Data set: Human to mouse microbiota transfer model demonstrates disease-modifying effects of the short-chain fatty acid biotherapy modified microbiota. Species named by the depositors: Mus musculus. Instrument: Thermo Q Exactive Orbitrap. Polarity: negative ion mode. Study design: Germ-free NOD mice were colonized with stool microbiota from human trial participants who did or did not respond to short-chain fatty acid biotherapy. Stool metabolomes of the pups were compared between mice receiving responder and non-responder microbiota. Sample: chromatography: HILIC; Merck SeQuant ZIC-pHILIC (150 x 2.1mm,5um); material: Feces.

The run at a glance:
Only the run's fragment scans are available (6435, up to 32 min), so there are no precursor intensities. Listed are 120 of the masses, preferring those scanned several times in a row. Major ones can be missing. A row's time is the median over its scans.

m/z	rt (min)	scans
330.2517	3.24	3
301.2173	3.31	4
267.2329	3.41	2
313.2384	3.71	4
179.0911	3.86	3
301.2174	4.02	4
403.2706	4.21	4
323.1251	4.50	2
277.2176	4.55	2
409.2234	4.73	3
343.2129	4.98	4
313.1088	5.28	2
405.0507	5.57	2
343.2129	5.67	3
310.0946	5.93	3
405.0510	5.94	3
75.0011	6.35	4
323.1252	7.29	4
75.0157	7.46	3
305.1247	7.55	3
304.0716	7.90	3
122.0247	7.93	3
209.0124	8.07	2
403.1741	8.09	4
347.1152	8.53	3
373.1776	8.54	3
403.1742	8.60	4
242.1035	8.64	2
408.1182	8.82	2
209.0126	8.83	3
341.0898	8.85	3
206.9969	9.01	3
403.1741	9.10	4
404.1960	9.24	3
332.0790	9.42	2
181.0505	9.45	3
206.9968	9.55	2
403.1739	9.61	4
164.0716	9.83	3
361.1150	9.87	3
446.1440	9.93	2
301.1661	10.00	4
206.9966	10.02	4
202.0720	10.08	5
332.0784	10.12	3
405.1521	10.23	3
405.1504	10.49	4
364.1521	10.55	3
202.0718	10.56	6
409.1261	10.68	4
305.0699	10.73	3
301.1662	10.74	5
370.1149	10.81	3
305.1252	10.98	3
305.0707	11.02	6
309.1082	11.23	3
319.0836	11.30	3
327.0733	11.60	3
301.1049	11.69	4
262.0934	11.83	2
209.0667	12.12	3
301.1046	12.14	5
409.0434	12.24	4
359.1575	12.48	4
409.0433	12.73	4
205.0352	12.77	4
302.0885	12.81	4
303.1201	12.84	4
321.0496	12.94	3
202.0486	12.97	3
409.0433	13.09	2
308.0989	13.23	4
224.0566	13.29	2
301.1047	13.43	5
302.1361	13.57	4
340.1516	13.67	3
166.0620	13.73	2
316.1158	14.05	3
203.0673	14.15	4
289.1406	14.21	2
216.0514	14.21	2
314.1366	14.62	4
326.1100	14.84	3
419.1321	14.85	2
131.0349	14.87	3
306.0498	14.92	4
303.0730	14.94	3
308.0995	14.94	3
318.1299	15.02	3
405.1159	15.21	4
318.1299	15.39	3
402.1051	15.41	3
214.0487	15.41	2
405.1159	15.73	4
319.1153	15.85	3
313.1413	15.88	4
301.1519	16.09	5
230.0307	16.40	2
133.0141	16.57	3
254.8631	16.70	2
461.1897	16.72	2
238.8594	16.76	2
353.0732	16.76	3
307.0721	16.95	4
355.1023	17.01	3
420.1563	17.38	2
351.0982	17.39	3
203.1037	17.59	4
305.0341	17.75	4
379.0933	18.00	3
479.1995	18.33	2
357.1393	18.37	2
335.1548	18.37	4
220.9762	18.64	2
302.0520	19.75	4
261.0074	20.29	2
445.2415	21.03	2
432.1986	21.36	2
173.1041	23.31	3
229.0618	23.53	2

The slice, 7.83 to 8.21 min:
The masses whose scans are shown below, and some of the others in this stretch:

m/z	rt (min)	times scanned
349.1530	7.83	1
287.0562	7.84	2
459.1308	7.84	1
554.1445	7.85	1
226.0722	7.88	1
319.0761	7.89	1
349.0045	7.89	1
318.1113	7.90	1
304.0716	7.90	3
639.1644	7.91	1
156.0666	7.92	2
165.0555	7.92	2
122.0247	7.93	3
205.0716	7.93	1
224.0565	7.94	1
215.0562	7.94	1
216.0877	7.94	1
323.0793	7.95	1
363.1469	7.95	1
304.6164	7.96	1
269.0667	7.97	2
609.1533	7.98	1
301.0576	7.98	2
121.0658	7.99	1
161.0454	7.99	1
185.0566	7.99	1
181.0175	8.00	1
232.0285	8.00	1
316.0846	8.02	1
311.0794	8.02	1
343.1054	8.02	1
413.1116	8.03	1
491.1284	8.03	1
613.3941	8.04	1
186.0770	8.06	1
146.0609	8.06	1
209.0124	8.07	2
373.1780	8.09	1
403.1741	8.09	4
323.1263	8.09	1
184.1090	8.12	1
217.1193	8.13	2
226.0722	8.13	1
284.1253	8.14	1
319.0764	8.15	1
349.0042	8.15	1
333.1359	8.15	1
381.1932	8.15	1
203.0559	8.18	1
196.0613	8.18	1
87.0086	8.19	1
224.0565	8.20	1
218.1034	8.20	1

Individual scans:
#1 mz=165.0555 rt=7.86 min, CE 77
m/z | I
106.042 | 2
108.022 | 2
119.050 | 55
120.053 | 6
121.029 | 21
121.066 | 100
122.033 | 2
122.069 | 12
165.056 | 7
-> Composition C9H9O3-; not identified further.
Fragment ions:
165.056 precursor
121.066 C8H9O- loss of CO2
121.029 C7H5O2- loss of C2H4O
119.050 C8H7O- loss of CH2O2

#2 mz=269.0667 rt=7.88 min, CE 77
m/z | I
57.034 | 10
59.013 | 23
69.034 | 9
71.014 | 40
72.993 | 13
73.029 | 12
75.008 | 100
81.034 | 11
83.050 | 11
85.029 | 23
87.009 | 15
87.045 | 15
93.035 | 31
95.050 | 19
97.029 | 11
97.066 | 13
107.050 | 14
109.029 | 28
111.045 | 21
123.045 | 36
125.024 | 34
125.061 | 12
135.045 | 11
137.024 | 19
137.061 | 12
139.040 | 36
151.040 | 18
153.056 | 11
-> Likely formula C12H14O7 ([M-H]-, ion C12H13O7-).
Fragment ions:
153.056 C8H9O3-
151.040 C8H7O3-
139.040 C7H7O3-
137.061 C8H9O2-
137.024 C7H5O3-
135.045 C8H7O2-
125.061 C7H9O2-
125.024 C6H5O3-
123.045 C7H7O2-
111.045 C6H7O2-
109.029 C6H5O2-
107.050 C7H7O-
97.066 C6H9O-
97.029 C5H5O2-
95.050 C6H7O-
93.035 C6H5O-
87.045 C4H7O2-
87.009 C3H3O3-
85.029 C4H5O2-
83.050 C5H7O-
81.034 C5H5O-
75.008 C2H3O3-
73.029 C3H5O2-
72.993 C2HO3-
71.014 C3H3O2-
69.034 C4H5O-
59.013 C2H3O2-
57.034 C3H5O-

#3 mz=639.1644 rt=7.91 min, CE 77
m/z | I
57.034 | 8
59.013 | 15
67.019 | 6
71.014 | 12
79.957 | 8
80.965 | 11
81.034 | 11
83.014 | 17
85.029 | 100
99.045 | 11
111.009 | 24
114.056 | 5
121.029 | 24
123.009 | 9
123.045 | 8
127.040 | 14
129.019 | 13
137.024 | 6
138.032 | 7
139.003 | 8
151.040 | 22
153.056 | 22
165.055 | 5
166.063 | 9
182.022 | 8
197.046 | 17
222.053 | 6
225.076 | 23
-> Small ions: 153.056 C8H9O3-, 129.019 C5H5O4-, 127.040 C6H7O3-, 123.045 C7H7O2-, 114.056 C5H8NO2-, 111.009 C5H3O3-, 99.045 C5H7O2-, 85.029 C4H5O2-, 83.014 C4H3O2-, 81.034 C5H5O-, 71.014 C3H3O2-, 67.019 C4H3O-, 59.013 C2H3O2-, 57.034 C3H5O-. Formula candidates: C39H27O9-, score 0.23. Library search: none.

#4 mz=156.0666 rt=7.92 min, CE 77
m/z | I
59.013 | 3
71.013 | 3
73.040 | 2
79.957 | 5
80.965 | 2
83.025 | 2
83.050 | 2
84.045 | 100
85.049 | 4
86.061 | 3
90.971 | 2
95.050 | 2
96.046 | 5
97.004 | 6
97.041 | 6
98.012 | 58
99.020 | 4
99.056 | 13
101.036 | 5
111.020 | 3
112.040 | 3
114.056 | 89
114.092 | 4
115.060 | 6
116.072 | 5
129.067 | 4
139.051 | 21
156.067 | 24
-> Likely formula C7H11NO3 ([M-H]-, ion C7H10NO3-).
Fragment ions:
156.067 precursor
114.056 C5H8NO2- loss of C2H2O
96.046 C5H6NO- loss of C2H4O2
84.045 C4H6NO- loss of C3H4O2
Chance of each structure for C7H11NO3 [M-H]-:
N-acetylproline, CC(=O)N1CCCC1C(=O)O (14%)
other (86%)

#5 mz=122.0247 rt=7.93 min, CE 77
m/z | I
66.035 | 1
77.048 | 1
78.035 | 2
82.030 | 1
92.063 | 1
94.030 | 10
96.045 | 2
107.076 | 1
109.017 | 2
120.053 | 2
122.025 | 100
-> Likely formula C6H5NO2 ([M-H]-, ion C6H4NO2-).
Fragment ions:
122.025 precursor
109.017 C5H3NO2-•
94.030 C5H4NO- loss of CO
78.035 C5H4N- loss of CO2
66.035 C4H4N- loss of C2O2
Chance of each structure for C6H5NO2 [M-H]-:
Isonicotinic acid, O=C(O)c1ccncc1 (24%)
nicotinic acid, O=C(O)c1cccnc1 (10%)
1,4-dihydrofuro[3,4-b]pyrrol-6-one, O=C1OCc2cc[nH]c21 (10%)
2-hydroxy-4-iminocyclohexa-2,5-dien-1-one, N=C1C=CC(=O)C(O)=C1 (6%)
1H-pyrrole-2,5-dicarbaldehyde, O=Cc1ccc(C=O)[nH]1 (5%)
other (45%)

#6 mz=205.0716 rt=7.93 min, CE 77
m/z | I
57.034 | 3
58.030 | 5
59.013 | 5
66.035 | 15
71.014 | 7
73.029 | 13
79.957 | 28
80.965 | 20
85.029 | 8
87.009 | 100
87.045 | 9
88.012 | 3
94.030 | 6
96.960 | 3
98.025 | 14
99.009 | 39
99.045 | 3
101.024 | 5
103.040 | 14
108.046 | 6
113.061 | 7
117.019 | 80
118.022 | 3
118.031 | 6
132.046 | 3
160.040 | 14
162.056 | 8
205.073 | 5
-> Composition C8H13O6-; not identified further.
Fragment ions:
205.073 precursor
117.019 C4H5O4- loss of C4H8O2
113.061 C6H9O2- loss of C2H4O4
103.040 C4H7O3-
101.024 C4H5O3-
99.009 C4H3O3-
87.045 C4H7O2-
87.009 C3H3O3-
85.029 C4H5O2-
73.029 C3H5O2-
71.014 C3H3O2-
59.013 C2H3O2-

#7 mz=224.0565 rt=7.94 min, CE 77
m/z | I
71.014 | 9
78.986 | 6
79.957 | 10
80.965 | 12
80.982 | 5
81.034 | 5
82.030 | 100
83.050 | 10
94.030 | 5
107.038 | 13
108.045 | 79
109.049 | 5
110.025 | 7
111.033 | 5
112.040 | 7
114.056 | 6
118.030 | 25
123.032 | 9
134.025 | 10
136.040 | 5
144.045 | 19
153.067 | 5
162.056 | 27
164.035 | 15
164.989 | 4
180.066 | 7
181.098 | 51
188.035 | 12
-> Composition C10H10NO5-; not identified further.
Fragment ions:
188.035 C10H6NO3- loss of 2 H2O
180.066 C9H10NO3- loss of CO2
164.035 C8H6NO3- loss of C2H4O2
162.056 C9H8NO2- loss of CH2O3
144.045 C9H6NO- loss of CH4O4
136.040 C7H6NO2- loss of C3H4O3
134.025 C7H4NO2- loss of C3H6O3
118.030 C7H4NO-
112.040 C5H6NO2-
110.025 C5H4NO2-
108.045 C6H6NO-
107.038 C6H5NO-•
94.030 C5H4NO-
83.050 C5H7O-
82.030 C4H4NO-
81.034 C5H5O-
71.014 C3H3O2-

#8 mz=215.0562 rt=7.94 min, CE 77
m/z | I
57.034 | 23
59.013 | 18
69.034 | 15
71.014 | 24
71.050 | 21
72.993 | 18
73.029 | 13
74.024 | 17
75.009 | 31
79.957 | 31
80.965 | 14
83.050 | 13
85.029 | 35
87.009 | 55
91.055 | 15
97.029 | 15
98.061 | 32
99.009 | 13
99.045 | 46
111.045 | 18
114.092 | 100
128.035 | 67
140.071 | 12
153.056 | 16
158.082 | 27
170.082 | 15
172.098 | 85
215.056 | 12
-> Likely formula C9H12O6 ([M-H]-, ion C9H11O6-). Much of the strong signal is not assigned to this ion.

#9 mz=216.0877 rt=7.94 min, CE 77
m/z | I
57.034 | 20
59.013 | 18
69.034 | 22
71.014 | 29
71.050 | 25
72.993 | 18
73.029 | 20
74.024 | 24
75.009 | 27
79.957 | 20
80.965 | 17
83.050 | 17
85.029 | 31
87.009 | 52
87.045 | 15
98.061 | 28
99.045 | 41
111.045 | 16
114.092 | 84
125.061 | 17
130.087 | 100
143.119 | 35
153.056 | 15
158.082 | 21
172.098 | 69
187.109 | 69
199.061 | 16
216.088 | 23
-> Composition C9H14NO5-; not identified further.
Fragment ions:
216.088 precursor
199.061 C9H11O5- loss of NH3
172.098 C8H14NO3- loss of CO2
158.082 C7H12NO3- loss of C2H2O2
153.056 C8H9O3- loss of CH5NO2
130.087 C6H12NO2- loss of C3H2O3
125.061 C7H9O2- loss of C2H5NO3
114.092 C6H12NO-
111.045 C6H7O2-
99.045 C5H7O2-
98.061 C5H8NO-
87.045 C4H7O2-
87.009 C3H3O3-
85.029 C4H5O2-
83.050 C5H7O-
75.009 C2H3O3-
74.024 C2H4NO2-
73.029 C3H5O2-
72.993 C2HO3-
71.050 C4H7O-
71.014 C3H3O2-
69.034 C4H5O-
59.013 C2H3O2-
57.034 C3H5O-

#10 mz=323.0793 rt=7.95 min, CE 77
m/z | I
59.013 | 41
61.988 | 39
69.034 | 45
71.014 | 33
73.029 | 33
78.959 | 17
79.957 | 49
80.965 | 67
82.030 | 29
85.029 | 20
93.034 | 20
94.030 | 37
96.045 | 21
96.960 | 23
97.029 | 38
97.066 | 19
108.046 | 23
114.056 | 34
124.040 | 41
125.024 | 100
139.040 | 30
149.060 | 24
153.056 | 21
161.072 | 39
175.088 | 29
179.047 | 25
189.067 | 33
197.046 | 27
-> Small ions: 153.056 C8H9O3-, 139.040 C7H7O3-, 125.024 C6H5O3-, 124.040 C6H6NO2-, 114.056 C5H8NO2-, 108.046 C6H6NO-, 97.066 C6H9O-, 97.029 C5H5O2-, 96.045 C5H6NO-, 94.030 C5H4NO-, 93.034 C6H5O-, 85.029 C4H5O2-, 82.030 C4H4NO-, 73.029 C3H5O2-, 71.014 C3H3O2-, 69.034 C4H5O-, 59.013 C2H3O2-. Commonly read as 93.034 (phenolate), though other structures fit. No confident formula. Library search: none.

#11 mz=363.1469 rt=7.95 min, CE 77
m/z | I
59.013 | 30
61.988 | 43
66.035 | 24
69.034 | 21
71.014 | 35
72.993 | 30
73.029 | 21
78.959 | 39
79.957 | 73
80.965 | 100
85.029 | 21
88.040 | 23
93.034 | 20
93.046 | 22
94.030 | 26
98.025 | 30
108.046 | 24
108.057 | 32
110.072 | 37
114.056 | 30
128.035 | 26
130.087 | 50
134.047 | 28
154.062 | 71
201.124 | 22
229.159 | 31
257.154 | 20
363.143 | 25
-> Small ions: 154.062 C6H8N3O2-, 134.047 C5H4N5-, 130.087 C6H12NO2-, 128.035 C5H6NO3-, 114.056 C5H8NO2-, 110.072 C5H8N3-, 108.057 C5H6N3-, 108.046 C6H6NO-, 98.025 C4H4NO2-, 94.030 C5H4NO-, 93.046 C5H5N2-, 93.034 C6H5O-, 88.040 C3H6NO2-, 85.029 C4H5O2-, 73.029 C3H5O2-, 72.993 C2HO3-, 71.014 C3H3O2-, 69.034 C4H5O-, 66.035 C4H4N-, 59.013 C2H3O2-. Commonly read as 134.047 (deprotonated adenine), 93.034 (phenolate), though other structures fit. No confident formula. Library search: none. The spectrum may be mixed.

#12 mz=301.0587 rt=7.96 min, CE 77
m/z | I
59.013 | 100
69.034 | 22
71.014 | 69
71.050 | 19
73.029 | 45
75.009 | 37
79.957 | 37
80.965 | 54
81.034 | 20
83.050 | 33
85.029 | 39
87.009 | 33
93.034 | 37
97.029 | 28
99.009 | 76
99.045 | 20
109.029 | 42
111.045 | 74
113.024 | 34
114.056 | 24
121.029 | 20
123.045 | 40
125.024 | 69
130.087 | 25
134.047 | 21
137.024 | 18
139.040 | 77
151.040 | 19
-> Small ions: 139.040 C7H7O3-, 134.047 C5H4N5-, 130.087 C6H12NO2-, 125.024 C6H5O3-, 123.045 C7H7O2-, 114.056 C5H8NO2-, 113.024 C5H5O3-, 111.045 C6H7O2-, 109.029 C6H5O2-, 99.045 C5H7O2-, 99.009 C4H3O3-, 97.029 C5H5O2-, 93.034 C6H5O-, 87.009 C3H3O3-, 85.029 C4H5O2-, 83.050 C5H7O-, 81.034 C5H5O-, 75.009 C2H3O3-, 73.029 C3H5O2-, 71.050 C4H7O-, 71.014 C3H3O2-, 69.034 C4H5O-, 59.013 C2H3O2-. Commonly read as 134.047 (deprotonated adenine), 113.024 (hexuronic acid or hexose fragment), 93.034 (phenolate), though other structures fit. Formula candidates: C11H14N2O6P-, score 0.22; C9H17O9S-, score 0.17. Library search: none.

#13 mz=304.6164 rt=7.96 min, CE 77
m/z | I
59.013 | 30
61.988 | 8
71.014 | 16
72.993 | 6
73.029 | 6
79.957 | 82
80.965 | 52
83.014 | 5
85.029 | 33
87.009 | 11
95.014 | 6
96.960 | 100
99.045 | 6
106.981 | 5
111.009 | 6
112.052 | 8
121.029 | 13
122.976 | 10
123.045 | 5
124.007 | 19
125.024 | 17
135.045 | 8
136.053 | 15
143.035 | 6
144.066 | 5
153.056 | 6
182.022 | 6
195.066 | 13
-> Small ions: 99.045 C5H7O2-, 95.014 C5H3O2-, 87.009 C3H3O3-, 85.029 C4H5O2-, 83.014 C4H3O2-, 73.029 C3H5O2-, 72.993 C2HO3-, 71.014 C3H3O2-, 59.013 C2H3O2-. No confident formula. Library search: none. The spectrum may be mixed.

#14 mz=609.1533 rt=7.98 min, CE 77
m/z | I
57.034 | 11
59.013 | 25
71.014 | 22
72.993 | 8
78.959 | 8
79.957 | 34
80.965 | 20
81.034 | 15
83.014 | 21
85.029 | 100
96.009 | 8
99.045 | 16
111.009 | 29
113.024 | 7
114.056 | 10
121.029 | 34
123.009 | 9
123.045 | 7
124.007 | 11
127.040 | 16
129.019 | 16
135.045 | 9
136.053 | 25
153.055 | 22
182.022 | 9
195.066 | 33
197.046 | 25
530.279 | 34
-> Small ions: 153.055 C8H9O3-, 129.019 C5H5O4-, 127.040 C6H7O3-, 123.045 C7H7O2-, 114.056 C5H8NO2-, 113.024 C5H5O3-, 111.009 C5H3O3-, 99.045 C5H7O2-, 96.009 C4H2NO2-, 85.029 C4H5O2-, 83.014 C4H3O2-, 81.034 C5H5O-, 72.993 C2HO3-, 71.014 C3H3O2-, 59.013 C2H3O2-, 57.034 C3H5O-. No confident formula. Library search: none.

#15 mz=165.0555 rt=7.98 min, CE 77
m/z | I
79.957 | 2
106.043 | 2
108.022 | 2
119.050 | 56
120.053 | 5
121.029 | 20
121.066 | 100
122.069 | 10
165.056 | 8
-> Composition C9H9O3-; not identified further.
Fragment ions:
165.056 precursor
121.066 C8H9O- loss of CO2
121.029 C7H5O2- loss of C2H4O
119.050 C8H7O- loss of CH2O2

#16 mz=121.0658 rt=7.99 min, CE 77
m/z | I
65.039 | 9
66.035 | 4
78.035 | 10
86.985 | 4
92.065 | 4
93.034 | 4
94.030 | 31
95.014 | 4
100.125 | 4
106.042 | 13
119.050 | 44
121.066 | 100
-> Composition C8H9O-; not identified further. The spectrum may be mixed.

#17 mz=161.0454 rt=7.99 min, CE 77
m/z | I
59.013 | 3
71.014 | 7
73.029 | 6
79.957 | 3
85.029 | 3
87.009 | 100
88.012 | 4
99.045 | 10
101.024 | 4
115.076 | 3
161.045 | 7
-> Composition C6H9O5-; not identified further.
Fragment ions:
161.045 precursor
101.024 C4H5O3- loss of C2H4O2
99.045 C5H7O2- loss of CH2O3
87.009 C3H3O3- loss of C3H6O2
73.029 C3H5O2- loss of C3H4O3
71.014 C3H3O2- loss of C3H6O3

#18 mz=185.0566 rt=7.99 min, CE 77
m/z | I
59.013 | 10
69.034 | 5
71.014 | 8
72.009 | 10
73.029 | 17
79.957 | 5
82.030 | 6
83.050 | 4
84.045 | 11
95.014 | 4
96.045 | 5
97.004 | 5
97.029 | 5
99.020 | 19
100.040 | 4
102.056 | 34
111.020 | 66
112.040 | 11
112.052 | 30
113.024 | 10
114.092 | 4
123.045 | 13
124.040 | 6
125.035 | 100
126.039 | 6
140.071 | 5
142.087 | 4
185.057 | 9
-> Composition C7H9N2O4-; not identified further.
Fragment ions:
185.057 precursor
125.035 C5H5N2O2- loss of C2H4O2
124.040 C6H6NO2- loss of CH3NO2
113.024 C5H5O3- loss of C2H4N2O
112.040 C5H6NO2- loss of C2H3NO2
111.020 C4H3N2O2- loss of C3H6O2
102.056 C4H8NO2- loss of C3HNO2
99.020 C3H3N2O2- loss of C4H6O2
97.029 C5H5O2- loss of C2H4N2O2
97.004 C3HN2O2- loss of C4H8O2
96.045 C5H6NO- loss of C2H3NO3
95.014 C5H3O2- loss of C2H6N2O2
84.045 C4H6NO-
83.050 C5H7O-
82.030 C4H4NO-
73.029 C3H5O2-
72.009 C2H2NO2-
71.014 C3H3O2-
69.034 C4H5O-
59.013 C2H3O2-

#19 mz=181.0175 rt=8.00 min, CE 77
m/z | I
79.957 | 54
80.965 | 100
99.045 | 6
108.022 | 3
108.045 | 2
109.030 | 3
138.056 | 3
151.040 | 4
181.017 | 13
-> Likely formula C5H10O5S ([M-H]-, ion C5H9O5S-).
Fragment ions:
181.017 precursor
99.045 C5H7O2- loss of H2O3S
80.965 HO3S-

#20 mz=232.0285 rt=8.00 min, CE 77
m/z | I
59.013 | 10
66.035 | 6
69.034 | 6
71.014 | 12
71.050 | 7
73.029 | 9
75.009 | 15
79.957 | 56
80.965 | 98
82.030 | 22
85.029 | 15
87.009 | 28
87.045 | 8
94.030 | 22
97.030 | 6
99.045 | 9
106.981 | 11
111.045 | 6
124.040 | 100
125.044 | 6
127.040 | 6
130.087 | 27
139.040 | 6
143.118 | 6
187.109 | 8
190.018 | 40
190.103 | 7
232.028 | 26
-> Tentative composition C8H10NO5S-.
Fragment ions:
232.028 precursor
190.018 C6H8NO4S- loss of C2H2O
139.040 C7H7O3- loss of CH3NO2S
127.040 C6H7O3-
124.040 C6H6NO2-
111.045 C6H7O2-
106.981 C2H3O3S-
99.045 C5H7O2-
97.030 C5H5O2-
94.030 C5H4NO-
87.045 C4H7O2-
87.009 C3H3O3-
85.029 C4H5O2-
82.030 C4H4NO-
80.965 HO3S-
75.009 C2H3O3-
73.029 C3H5O2-
71.050 C4H7O-
71.014 C3H3O2-
69.034 C4H5O-
66.035 C4H4N-
59.013 C2H3O2-

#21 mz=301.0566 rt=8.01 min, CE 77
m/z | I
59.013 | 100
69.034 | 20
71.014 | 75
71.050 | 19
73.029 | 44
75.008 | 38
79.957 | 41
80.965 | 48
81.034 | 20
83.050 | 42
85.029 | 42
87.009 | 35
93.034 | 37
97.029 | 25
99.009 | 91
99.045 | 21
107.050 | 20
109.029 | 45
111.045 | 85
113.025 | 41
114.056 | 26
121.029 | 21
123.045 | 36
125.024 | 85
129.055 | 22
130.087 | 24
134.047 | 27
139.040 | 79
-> Precursor ion composition C12H13O9-; no structure assigned.
Fragment ions:
139.040 C7H7O3-
129.055 C6H9O3-
125.024 C6H5O3-
123.045 C7H7O2-
121.029 C7H5O2-
113.025 C5H5O3-
111.045 C6H7O2-
109.029 C6H5O2-
107.050 C7H7O-
99.045 C5H7O2-
99.009 C4H3O3-
97.029 C5H5O2-
93.034 C6H5O-
87.009 C3H3O3-
85.029 C4H5O2-
83.050 C5H7O-
81.034 C5H5O-
75.008 C2H3O3-
73.029 C3H5O2-
71.050 C4H7O-
71.014 C3H3O2-
69.034 C4H5O-
59.013 C2H3O2-

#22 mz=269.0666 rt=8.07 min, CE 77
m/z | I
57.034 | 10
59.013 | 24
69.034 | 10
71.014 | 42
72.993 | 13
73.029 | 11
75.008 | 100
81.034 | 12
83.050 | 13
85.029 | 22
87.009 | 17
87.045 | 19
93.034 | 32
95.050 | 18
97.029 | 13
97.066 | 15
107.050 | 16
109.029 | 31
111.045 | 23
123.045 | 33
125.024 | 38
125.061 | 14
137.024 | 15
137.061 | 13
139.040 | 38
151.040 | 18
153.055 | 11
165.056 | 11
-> Likely formula C12H14O7 ([M-H]-, ion C12H13O7-).
Fragment ions:
165.056 C9H9O3-
153.055 C8H9O3-
151.040 C8H7O3-
139.040 C7H7O3-
137.061 C8H9O2-
137.024 C7H5O3-
125.061 C7H9O2-
125.024 C6H5O3-
123.045 C7H7O2-
111.045 C6H7O2-
109.029 C6H5O2-
107.050 C7H7O-
97.066 C6H9O-
97.029 C5H5O2-
95.050 C6H7O-
93.034 C6H5O-
87.045 C4H7O2-
87.009 C3H3O3-
85.029 C4H5O2-
83.050 C5H7O-
81.034 C5H5O-
75.008 C2H3O3-
73.029 C3H5O2-
72.993 C2HO3-
71.014 C3H3O2-
69.034 C4H5O-
59.013 C2H3O2-
57.034 C3H5O-

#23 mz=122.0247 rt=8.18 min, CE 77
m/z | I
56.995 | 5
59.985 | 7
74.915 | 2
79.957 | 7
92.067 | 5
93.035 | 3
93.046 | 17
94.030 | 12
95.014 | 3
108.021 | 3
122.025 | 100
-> Tentative composition C6H4NO2-.

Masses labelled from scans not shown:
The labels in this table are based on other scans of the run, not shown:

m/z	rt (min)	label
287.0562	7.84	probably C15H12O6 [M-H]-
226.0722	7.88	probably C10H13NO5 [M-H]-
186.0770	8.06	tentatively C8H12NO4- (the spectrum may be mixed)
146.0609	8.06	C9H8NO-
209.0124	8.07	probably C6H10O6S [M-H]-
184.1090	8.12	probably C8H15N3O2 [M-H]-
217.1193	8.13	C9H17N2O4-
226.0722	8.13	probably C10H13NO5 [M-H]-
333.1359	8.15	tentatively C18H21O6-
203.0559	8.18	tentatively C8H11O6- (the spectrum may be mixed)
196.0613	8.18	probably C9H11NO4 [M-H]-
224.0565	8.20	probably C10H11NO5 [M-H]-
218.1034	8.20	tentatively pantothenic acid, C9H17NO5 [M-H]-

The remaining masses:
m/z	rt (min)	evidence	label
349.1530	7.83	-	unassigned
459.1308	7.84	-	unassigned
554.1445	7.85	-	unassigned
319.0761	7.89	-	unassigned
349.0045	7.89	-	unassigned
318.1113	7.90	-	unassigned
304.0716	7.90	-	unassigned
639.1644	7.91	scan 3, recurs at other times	unassigned (perhaps background, or a peak's tail)
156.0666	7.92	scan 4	probably C7H11NO3 [M-H]-
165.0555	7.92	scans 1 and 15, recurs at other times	C9H9O3- (perhaps background, or a peak's tail)
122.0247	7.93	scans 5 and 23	probably C6H5NO2 [M-H]-
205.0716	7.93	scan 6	C8H13O6-
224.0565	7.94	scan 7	C10H10NO5-
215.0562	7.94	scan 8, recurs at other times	probably C9H12O6 [M-H]- (the spectrum may be mixed) (perhaps background, or a peak's tail)
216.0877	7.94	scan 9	C9H14NO5-
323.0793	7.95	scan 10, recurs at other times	unassigned (perhaps background, or a peak's tail)
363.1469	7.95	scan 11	unassigned
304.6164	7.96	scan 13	unassigned
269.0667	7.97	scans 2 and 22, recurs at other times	probably C12H14O7 [M-H]- (perhaps background, or a peak's tail)
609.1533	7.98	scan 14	unassigned
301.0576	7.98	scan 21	C12H13O9-
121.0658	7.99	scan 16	probably C8H9O- (the spectrum may be mixed)
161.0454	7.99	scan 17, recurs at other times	C6H9O5- (perhaps background, or a peak's tail)
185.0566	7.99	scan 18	C7H9N2O4-
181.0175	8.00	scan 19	probably C5H10O5S [M-H]-
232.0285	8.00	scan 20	tentatively C8H10NO5S-
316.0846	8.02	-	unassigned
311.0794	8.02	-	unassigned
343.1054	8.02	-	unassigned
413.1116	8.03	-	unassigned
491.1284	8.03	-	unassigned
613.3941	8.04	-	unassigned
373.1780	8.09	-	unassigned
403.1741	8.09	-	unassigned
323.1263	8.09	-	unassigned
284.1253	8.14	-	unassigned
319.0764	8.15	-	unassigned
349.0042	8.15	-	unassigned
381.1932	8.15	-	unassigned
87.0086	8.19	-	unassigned